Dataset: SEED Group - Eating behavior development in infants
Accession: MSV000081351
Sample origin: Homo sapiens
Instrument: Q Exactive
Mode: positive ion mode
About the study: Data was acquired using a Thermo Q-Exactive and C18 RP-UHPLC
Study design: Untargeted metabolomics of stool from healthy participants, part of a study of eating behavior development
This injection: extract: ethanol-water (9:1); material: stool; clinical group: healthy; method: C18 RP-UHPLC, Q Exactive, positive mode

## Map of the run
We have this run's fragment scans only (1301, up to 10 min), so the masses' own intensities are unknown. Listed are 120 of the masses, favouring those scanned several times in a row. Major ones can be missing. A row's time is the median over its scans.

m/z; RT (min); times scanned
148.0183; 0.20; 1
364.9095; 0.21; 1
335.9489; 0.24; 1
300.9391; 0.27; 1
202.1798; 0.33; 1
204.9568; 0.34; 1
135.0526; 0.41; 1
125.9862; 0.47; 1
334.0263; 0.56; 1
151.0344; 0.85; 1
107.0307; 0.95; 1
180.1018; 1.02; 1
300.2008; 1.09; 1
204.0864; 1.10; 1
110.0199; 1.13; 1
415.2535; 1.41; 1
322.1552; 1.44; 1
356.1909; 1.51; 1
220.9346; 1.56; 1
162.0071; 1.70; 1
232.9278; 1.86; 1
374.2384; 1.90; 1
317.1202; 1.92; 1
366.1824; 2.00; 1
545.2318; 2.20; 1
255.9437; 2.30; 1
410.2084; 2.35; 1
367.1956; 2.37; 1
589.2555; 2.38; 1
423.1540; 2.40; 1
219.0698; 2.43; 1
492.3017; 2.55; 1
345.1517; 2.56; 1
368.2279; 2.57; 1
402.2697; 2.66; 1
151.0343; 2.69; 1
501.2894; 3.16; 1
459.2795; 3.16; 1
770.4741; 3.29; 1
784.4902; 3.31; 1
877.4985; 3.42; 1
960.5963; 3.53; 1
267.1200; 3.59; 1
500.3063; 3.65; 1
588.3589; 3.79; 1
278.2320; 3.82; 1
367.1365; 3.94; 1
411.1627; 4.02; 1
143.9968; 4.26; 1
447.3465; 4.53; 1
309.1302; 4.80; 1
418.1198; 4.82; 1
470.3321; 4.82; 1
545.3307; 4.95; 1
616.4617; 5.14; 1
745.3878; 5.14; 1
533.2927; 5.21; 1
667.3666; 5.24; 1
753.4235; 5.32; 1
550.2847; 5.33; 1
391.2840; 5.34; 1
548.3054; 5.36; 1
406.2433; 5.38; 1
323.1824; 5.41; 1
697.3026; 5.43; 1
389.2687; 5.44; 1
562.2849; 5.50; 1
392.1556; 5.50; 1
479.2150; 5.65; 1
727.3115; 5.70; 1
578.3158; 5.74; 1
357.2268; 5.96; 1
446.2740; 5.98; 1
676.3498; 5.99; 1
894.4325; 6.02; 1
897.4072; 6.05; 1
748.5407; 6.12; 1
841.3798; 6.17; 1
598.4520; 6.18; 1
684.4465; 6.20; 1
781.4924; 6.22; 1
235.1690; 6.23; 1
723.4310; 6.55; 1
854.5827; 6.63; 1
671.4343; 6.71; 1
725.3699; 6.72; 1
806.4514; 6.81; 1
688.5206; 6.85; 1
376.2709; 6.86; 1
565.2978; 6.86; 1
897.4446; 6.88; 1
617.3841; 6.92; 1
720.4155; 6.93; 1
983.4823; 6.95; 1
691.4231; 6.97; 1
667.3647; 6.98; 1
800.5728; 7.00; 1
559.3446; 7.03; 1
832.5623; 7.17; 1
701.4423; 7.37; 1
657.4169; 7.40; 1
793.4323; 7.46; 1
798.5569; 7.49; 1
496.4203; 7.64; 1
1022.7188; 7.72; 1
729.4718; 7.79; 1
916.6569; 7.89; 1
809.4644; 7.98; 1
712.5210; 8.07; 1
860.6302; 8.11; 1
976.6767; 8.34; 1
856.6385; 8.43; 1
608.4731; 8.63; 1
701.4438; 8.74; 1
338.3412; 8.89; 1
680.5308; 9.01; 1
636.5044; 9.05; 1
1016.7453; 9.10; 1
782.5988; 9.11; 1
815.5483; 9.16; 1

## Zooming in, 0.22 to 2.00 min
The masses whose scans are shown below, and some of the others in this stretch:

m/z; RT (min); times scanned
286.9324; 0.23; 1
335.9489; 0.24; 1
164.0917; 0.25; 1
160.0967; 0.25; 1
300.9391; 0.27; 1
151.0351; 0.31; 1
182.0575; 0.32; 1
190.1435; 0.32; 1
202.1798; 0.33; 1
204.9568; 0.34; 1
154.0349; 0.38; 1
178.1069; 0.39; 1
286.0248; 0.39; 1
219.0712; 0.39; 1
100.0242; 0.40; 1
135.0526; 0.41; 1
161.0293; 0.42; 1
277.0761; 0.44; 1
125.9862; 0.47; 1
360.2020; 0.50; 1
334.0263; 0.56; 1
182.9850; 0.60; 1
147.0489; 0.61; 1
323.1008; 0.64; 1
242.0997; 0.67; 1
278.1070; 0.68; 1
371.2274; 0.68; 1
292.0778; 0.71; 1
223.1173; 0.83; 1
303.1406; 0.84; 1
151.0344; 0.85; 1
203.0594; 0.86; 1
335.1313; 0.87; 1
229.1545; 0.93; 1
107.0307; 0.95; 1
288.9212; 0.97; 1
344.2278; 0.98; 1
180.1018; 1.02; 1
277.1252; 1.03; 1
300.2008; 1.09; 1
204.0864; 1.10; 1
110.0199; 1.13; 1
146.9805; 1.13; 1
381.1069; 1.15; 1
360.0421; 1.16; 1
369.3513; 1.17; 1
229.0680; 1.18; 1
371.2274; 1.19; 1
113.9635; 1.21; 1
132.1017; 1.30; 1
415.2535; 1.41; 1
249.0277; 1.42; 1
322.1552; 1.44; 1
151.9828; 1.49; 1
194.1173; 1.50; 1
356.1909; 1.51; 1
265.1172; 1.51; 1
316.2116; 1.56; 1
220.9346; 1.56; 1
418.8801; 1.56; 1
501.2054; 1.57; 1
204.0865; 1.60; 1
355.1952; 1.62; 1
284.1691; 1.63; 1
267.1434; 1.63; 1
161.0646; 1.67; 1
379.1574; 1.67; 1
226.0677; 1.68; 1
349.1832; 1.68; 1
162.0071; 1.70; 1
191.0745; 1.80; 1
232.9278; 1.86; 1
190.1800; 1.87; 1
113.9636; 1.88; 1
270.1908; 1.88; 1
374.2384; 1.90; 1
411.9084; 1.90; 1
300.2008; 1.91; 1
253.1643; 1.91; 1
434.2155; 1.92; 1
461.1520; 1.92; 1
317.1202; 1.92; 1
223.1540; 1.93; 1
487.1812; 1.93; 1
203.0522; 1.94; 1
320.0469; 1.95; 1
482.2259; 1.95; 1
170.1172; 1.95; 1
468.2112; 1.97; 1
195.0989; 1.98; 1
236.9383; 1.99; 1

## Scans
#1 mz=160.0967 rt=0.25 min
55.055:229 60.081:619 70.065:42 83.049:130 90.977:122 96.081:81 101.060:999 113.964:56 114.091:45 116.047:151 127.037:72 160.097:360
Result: Fragment formulas: 101.060 C5H9O2+, 83.049 C5H7O+, 60.081 C3H10N+, 55.055 C4H7+. Level 2: C2:0 N-Acyl 5-aminovaleric acid | C7H13NO3 | [M+H]+ | CC(=O)NCCCCC(=O)O

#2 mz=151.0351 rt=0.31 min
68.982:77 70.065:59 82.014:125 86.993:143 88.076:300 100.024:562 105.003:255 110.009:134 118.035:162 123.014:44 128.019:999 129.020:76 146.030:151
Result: Reads as magnesium adduct ion (MgC5H7N2O2+). Confidence 0.79.

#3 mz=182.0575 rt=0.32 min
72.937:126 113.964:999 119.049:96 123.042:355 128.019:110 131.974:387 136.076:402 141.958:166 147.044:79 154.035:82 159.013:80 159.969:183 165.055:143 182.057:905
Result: Tentative composition C10H9NNaO+. Another ion of the same compound would help confirm this. Some main peaks are unassigned, so the spectrum may be mixed.

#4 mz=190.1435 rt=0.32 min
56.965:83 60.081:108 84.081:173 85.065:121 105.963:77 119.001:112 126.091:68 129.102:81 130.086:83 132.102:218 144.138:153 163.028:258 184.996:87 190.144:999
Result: Mass differences fit CH2O2 to 144.138. Ion C9H20NO3+, likely [M+H]+ of C9H19NO3; structure open. Confidence 0.72.

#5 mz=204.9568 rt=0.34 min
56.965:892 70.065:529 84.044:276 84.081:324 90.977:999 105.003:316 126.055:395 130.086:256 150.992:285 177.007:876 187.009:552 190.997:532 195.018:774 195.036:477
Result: No confident match or formula.

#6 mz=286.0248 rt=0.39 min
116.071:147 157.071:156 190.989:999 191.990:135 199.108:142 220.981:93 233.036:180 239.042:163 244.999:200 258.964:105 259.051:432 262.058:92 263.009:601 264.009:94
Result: Unknown.

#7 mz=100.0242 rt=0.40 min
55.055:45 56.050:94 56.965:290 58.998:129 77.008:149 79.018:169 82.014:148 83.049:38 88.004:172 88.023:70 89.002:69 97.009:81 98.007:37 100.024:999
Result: Reads as magnesium adduct ion (MgC2H6NO2+). Confidence 0.65.

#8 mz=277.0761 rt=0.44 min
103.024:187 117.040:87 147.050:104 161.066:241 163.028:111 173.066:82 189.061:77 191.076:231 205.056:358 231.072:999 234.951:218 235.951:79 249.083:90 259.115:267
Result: Mass differences fit CH2O2 to 231.072, C3H2O3 to 191.076.

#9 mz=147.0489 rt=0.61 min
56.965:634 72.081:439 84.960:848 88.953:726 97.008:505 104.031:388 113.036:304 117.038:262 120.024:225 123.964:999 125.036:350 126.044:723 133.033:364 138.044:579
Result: Mass differences fit CH2O to 117.038.

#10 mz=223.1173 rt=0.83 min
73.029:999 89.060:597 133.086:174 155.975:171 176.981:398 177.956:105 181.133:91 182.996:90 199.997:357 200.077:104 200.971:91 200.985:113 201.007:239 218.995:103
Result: Assigned ions: 89.060 C4H9O2+, 73.029 C3H5O2+. Ion C9H19O6+, likely [M+H]+ of C9H18O6; structure open. Confidence 0.97.
Structure candidates for C9H18O6 [M+H]+, most likely first: 2-[2-[2-(2-hydroxyethoxy)ethoxy]ethoxy]ethyl formate, O=COCCOCCOCCOCCO (0.47); something else (0.53)

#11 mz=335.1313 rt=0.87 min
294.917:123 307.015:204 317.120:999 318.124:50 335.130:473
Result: Mass differences fit H2O to 317.120. Ranked ion formulas (unconfirmed): C18H23O4S+ 0.36.

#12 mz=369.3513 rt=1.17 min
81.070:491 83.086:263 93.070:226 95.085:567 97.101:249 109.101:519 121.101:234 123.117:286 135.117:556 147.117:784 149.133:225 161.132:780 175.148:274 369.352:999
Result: Assigned product ions: 161.132 C12H17+, 147.117 C11H15+. Composition C27H45+; not identified further. Confidence 1.00. Likely class: Steroids and steroid derivatives.

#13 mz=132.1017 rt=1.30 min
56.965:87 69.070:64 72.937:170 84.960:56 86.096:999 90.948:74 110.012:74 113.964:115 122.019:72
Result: Assigned product ions: 86.096 C5H12N+, 69.070 C5H9+. Ion C6H14NO2+, likely [M+H]+ of C6H13NO2; structure open. Confidence 0.97.
Structure candidates for C6H13NO2 [M+H]+, most likely first: Leucine, CC(C)CC(N)C(=O)O (0.25); Isoleucine, CCC(C)C(N)C(=O)O (0.12); Norleucine, CCCCC(N)C(=O)O (0.05); something else (0.58)

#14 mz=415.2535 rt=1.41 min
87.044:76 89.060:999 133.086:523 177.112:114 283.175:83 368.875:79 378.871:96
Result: Fragment formulas: 177.112 C8H17O4+, 89.060 C4H9O2+. C18H38O10, [M+H]+: Nonaethylene glycol or an isomer (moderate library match). OCCOCCOCCOCCOCCOCCOCCOCCOCCO

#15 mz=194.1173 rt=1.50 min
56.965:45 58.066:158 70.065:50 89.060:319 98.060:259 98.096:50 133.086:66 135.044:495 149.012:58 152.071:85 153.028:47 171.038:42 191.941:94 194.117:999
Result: Peaks explained: 152.071 C8H10NO2+, 135.044 C8H7O2+, 98.060 C5H8NO+, 58.066 C3H8N+. Composition C11H16NO2+; not identified further. Confidence 0.99.
Structure candidates for C11H16NO2 [M]+, most likely first: C[N+](C)(C)CC(=O)c1ccc(O)cc1 (in silico) (0.06); (4-carboxyphenyl)methyl-trimethylazanium, C[N+](C)(C)Cc1ccc(C(=O)O)cc1 (0.04); something else (0.90)

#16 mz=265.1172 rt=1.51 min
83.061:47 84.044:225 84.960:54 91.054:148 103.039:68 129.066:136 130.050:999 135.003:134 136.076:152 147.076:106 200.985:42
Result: The precursor loses C5H7NO3 (pyroglutamic acid) to 136.076. Marker ions: 91.054 benzyl/tropylium. C13H16N2O4, [M+H]+: Phenylacetylglutamine or an isomer (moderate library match). NC(=O)CCC(NC(=O)Cc1ccccc1)C(=O)O

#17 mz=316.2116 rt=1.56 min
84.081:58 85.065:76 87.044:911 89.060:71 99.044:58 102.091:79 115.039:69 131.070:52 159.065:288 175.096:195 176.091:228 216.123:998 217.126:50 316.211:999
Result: Peaks explained: 216.123 C10H18NO4+, 159.065 C7H11O4+, 87.044 C4H7O2+. Ion C16H30NO5+, likely [M+H]+ of C16H29NO5; structure open. Confidence 0.94.
Structure candidates for C16H29NO5 [M+H]+, most likely first: COC(=O)CCC(=O)OCCN1C(C)(C)CC(O)CC1(C)C (0.49); C=C(CC(=O)OC)OOCCN1C(C)(C)CC(O)CC1(C)C (0.06); COC(=O)CCC(=O)OCCN1C(C)(C)CCC(O)C1(C)C (0.03); something else (0.42)

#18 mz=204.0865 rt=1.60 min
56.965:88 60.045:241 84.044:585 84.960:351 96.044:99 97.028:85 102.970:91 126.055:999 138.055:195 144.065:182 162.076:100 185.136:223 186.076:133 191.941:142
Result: Fragment formulas: 186.076 C8H12NO4+, 144.065 C6H10NO3+, 138.055 C7H8NO2+, 126.055 C6H8NO2+, 84.044 C4H6NO+, 60.045 C2H6NO+. Composition C8H14NO5+; not identified further. Confidence 1.00.

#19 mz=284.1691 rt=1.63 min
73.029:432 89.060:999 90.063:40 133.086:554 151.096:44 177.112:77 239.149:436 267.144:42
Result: Fragment formulas: 267.144 C11H23O7+, 239.149 C10H23O6+, 177.112 C8H17O4+, 151.096 C6H15O4+, 89.060 C4H9O2+, 73.029 C3H5O2+. Ion C11H26NO7+, likely [M+NH4]+ of C11H22O7; structure open. Confidence 0.94.
Structure candidates for C11H22O7 [M+NH4]+, most likely first: O=COCCOCCOCCOCCOCCO (in silico) (0.21); something else (0.79)

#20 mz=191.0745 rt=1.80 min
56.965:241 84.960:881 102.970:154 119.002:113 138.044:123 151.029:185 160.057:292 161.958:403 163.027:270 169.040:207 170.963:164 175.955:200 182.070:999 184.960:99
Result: Unknown.

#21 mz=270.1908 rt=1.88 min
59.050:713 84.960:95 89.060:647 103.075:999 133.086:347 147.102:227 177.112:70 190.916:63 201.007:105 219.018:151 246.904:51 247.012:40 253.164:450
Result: Assigned ions: 253.164 C11H25O6+, 177.112 C8H17O4+, 147.102 C7H15O3+, 103.075 C5H11O2+, 89.060 C4H9O2+, 59.050 C3H7O+. [M+NH4]+ of C11H24O6: 2,5,8,11,14-Pentaoxahexadecan-16-ol, COCCOCCOCCOCCOCCO. Confidence 0.91.
Structure candidates for C11H24O6 [M+NH4]+, most likely first: 2,5,8,11,14-Pentaoxahexadecan-16-ol, COCCOCCOCCOCCOCCO (0.91); something else (0.09)

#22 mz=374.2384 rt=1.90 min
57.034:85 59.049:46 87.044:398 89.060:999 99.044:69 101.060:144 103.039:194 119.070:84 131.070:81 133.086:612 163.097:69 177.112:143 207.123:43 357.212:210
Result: Assigned ions: 357.212 C15H33O9+, 89.060 C4H9O2+, 87.044 C4H7O2+. Ion C15H36NO9+, likely [M+NH4]+ of C15H32O9; structure open. Confidence 0.97. Likely class: Glycerolipids.

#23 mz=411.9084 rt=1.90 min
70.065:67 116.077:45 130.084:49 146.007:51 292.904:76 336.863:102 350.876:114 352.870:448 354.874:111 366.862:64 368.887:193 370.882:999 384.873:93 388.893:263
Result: Reads as inorganic or metal-containing ion. Confidence 0.80.

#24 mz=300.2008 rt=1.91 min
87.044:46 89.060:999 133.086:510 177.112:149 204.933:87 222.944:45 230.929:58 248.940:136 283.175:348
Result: Peaks explained: 283.175 C12H27O7+, 89.060 C4H9O2+, 87.044 C4H7O2+. [M+NH4]+ of C12H26O7: Hexaethylene glycol, OCCOCCOCCOCCOCCOCCO. Confidence 0.91. Likely class: Organooxygen compounds.
Structure candidates for C12H26O7 [M+NH4]+, most likely first: Hexaethylene glycol, OCCOCCOCCOCCOCCOCCO (0.91); something else (0.09)

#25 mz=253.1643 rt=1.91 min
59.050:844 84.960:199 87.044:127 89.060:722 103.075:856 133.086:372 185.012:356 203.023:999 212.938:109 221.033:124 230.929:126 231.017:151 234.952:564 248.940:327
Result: Elutes with scan 21, and the two masses fit one molecule, C11H24O6, as [M+NH4]+ there and [M+H]+ here. The ion is then C11H25O6+.

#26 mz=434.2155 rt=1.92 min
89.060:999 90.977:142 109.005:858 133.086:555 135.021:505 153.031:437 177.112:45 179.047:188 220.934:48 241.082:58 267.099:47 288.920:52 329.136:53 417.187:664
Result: Assigned ions: 109.005 C2H6O3P+, 89.060 C4H9O2+. Ion C16H37NO10P+, likely [M+NH4]+ of C16H33O10P; structure open. Confidence 0.78.
Structure candidates for C16H33O10P [M+NH4]+, most likely first: O=P1(O)CCOCCOCCOCCOCCOCCOCCOCCO1 (in silico) (0.18); something else (0.82)

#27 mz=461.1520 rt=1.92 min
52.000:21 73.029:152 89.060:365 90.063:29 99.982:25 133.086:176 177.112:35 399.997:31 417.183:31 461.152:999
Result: Comes out with scan 26, and the two masses fit one molecule, C16H33O10P, as [M+NH4]+ there and [M+2Na-H]+ here. Without that clue: Small ions: 89.060 C4H9O2+, 73.029 C3H5O2+. Commonly read as 89.060 (polyethylene glycol unit), though other structures fit.

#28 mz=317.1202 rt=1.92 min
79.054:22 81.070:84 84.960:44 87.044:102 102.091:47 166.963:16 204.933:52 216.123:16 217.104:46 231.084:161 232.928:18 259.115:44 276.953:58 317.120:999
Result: Ion C12H22NaO8+, likely [M+Na]+ of C12H22O8; structure open. Confidence 0.91.

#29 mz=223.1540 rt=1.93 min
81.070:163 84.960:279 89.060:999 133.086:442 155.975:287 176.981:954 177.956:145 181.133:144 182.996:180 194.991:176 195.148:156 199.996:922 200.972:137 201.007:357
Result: Fragment formulas: 89.060 C4H9O2+, 81.070 C6H9+. Tentative composition C10H23O5+. Some main peaks are unassigned, so the spectrum may be mixed.

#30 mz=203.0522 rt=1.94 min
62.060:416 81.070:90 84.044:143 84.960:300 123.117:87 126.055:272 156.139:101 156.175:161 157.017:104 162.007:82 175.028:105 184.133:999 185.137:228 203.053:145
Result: Tentative composition C6H12NaO6+. This spectrum alone may not be enough to confirm it. Some main peaks are unassigned, so the spectrum may be mixed.

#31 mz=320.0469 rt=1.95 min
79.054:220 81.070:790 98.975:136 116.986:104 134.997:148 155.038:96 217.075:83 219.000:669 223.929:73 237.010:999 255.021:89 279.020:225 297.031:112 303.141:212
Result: Small ions: 81.070 C6H9+, 79.054 C6H7+.

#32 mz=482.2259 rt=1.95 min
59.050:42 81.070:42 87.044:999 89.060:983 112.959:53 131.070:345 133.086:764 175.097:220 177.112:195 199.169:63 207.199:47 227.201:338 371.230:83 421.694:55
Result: Small ions: 131.070 C6H11O3+, 89.060 C4H9O2+, 87.044 C4H7O2+. Commonly read as 89.060 (polyethylene glycol unit), though other structures fit. Ranked ion formulas (unconfirmed): C24H33N3NaO6+ 0.10.

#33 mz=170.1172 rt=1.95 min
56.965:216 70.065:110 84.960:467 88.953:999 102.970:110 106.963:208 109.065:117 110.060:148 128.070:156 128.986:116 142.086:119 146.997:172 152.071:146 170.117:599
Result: Mass differences fit C2H4 to 142.086, C3H6 to 128.070. Fragment formulas: 128.070 C6H10NO2+, 110.060 C6H8NO+. Tentative composition C9H16NO2+. Some main peaks are unassigned, so the spectrum may be mixed.

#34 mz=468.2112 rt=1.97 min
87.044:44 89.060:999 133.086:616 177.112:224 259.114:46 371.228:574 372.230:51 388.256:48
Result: Fragment formulas: 371.228 C16H35O9+, 177.112 C8H17O4+, 89.060 C4H9O2+, 87.044 C4H7O2+. Tentatively O=S(=O)(O)OCCOCCOCCOCCOCCOCCOCCOCCO (C16H34O12S, [M+NH4]+). Confidence 0.65.
Structure candidates for C16H34O12S [M+NH4]+, most likely first: O=S(=O)(O)OCCOCCOCCOCCOCCOCCOCCOCCO (0.65); something else (0.35)

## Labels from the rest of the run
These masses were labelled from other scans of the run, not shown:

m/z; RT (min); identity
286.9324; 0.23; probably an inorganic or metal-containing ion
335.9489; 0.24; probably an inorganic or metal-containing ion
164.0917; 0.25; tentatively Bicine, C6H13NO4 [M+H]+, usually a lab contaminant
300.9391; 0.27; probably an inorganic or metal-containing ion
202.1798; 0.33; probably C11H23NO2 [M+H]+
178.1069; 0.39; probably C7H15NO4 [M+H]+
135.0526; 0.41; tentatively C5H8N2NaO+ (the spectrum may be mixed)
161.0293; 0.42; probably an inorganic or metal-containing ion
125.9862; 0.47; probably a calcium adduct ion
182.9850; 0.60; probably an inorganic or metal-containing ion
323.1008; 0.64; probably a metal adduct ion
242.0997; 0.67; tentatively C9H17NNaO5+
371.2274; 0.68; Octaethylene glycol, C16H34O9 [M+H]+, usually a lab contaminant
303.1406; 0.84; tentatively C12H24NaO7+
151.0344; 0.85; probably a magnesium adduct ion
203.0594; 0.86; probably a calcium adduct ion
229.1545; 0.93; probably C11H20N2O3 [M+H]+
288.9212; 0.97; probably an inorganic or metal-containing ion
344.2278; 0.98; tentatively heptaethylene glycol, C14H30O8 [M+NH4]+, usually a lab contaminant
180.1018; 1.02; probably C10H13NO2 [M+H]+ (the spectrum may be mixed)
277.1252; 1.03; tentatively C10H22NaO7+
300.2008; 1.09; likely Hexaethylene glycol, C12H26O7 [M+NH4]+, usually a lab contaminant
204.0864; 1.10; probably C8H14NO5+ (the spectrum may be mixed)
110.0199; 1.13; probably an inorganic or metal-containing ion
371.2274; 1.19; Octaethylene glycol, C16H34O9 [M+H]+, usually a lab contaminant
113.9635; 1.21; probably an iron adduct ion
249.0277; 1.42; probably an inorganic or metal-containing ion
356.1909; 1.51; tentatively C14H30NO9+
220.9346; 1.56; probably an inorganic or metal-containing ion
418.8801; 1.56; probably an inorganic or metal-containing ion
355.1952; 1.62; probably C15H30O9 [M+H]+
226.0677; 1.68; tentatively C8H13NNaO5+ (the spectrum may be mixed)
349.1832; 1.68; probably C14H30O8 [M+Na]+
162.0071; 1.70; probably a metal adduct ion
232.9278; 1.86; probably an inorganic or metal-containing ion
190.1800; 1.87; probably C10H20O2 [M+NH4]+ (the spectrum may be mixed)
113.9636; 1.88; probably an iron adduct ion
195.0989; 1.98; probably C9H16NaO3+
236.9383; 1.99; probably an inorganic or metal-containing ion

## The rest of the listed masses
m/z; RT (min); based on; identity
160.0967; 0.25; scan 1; putatively C2:0 N-Acyl 5-aminovaleric acid, C7H13NO3 [M+H]+
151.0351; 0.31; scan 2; probably a magnesium adduct ion
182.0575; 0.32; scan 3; tentatively C10H9NNaO+ (the spectrum may be mixed)
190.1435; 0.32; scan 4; probably C9H19NO3 [M+H]+
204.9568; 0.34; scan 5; no label
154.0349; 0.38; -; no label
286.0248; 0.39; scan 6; no label
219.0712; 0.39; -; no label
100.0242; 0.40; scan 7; probably a magnesium adduct ion
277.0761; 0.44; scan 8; no label
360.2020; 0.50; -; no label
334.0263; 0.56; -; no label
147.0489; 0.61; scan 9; no label
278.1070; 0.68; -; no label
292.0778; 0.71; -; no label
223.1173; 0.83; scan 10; probably C9H18O6 [M+H]+
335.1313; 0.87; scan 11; no label
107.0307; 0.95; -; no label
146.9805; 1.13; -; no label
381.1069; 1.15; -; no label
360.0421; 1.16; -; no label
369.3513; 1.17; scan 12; C27H45+
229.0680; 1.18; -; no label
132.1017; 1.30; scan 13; probably C6H13NO2 [M+H]+
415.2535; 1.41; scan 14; tentatively Nonaethylene glycol or an isomer, C18H38O10 [M+H]+, usually a lab contaminant
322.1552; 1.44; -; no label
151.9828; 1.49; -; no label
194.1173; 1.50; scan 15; C11H16NO2+
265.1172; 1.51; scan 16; tentatively Phenylacetylglutamine or an isomer, C13H16N2O4 [M+H]+
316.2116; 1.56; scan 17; probably C16H29NO5 [M+H]+
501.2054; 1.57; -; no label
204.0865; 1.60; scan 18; C8H14NO5+
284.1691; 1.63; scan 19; probably C11H22O7 [M+NH4]+
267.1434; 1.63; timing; probably [M+H]+ of the molecule that gives 284.1691 (C11H22O7)
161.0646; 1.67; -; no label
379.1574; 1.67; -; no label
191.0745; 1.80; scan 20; no label
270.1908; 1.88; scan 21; 2,5,8,11,14-Pentaoxahexadecan-16-ol, C11H24O6 [M+NH4]+, usually a lab contaminant
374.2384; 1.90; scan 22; probably C15H32O9 [M+NH4]+
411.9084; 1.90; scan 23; probably an inorganic or metal-containing ion
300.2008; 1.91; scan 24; Hexaethylene glycol, C12H26O7 [M+NH4]+, usually a lab contaminant
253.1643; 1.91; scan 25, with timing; probably [M+H]+ of the molecule that gives 270.1908 (2,5,8,11,14-Pentaoxahexadecan-16-ol), usually a lab contaminant
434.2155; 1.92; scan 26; probably C16H33O10P [M+NH4]+
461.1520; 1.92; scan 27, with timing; probably [M+2Na-H]+ of the molecule that gives 434.2155 (C16H33O10P)
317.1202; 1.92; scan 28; probably C12H22O8 [M+Na]+
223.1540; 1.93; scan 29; tentatively C10H23O5+ (the spectrum may be mixed)
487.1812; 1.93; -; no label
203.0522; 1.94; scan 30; tentatively C6H12NaO6+ (the spectrum may be mixed)
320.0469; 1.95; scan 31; no label
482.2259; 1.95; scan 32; no label
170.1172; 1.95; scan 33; tentatively C9H16NO2+ (the spectrum may be mixed)
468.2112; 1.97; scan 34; tentatively O=S(=O)(O)OCCOCCOCCOCCOCCOCCOCCOCCO, C16H34O12S [M+NH4]+, usually a lab contaminant

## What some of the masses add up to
- At 1.63 min, 2 masses probably come from one molecule, C11H22O7: 284.1691 [M+NH4]+ and 267.1434 [M+H]+.
- At 1.88 min, 2 masses probably come from one molecule, 2,5,8,11,14-Pentaoxahexadecan-16-ol (C11H24O6), usually a lab contaminant: 270.1908 [M+NH4]+ and 253.1643 [M+H]+.
- At 1.92 min, 2 masses probably come from one molecule, C16H33O10P: 434.2155 [M+NH4]+ and 461.1520 [M+2Na-H]+.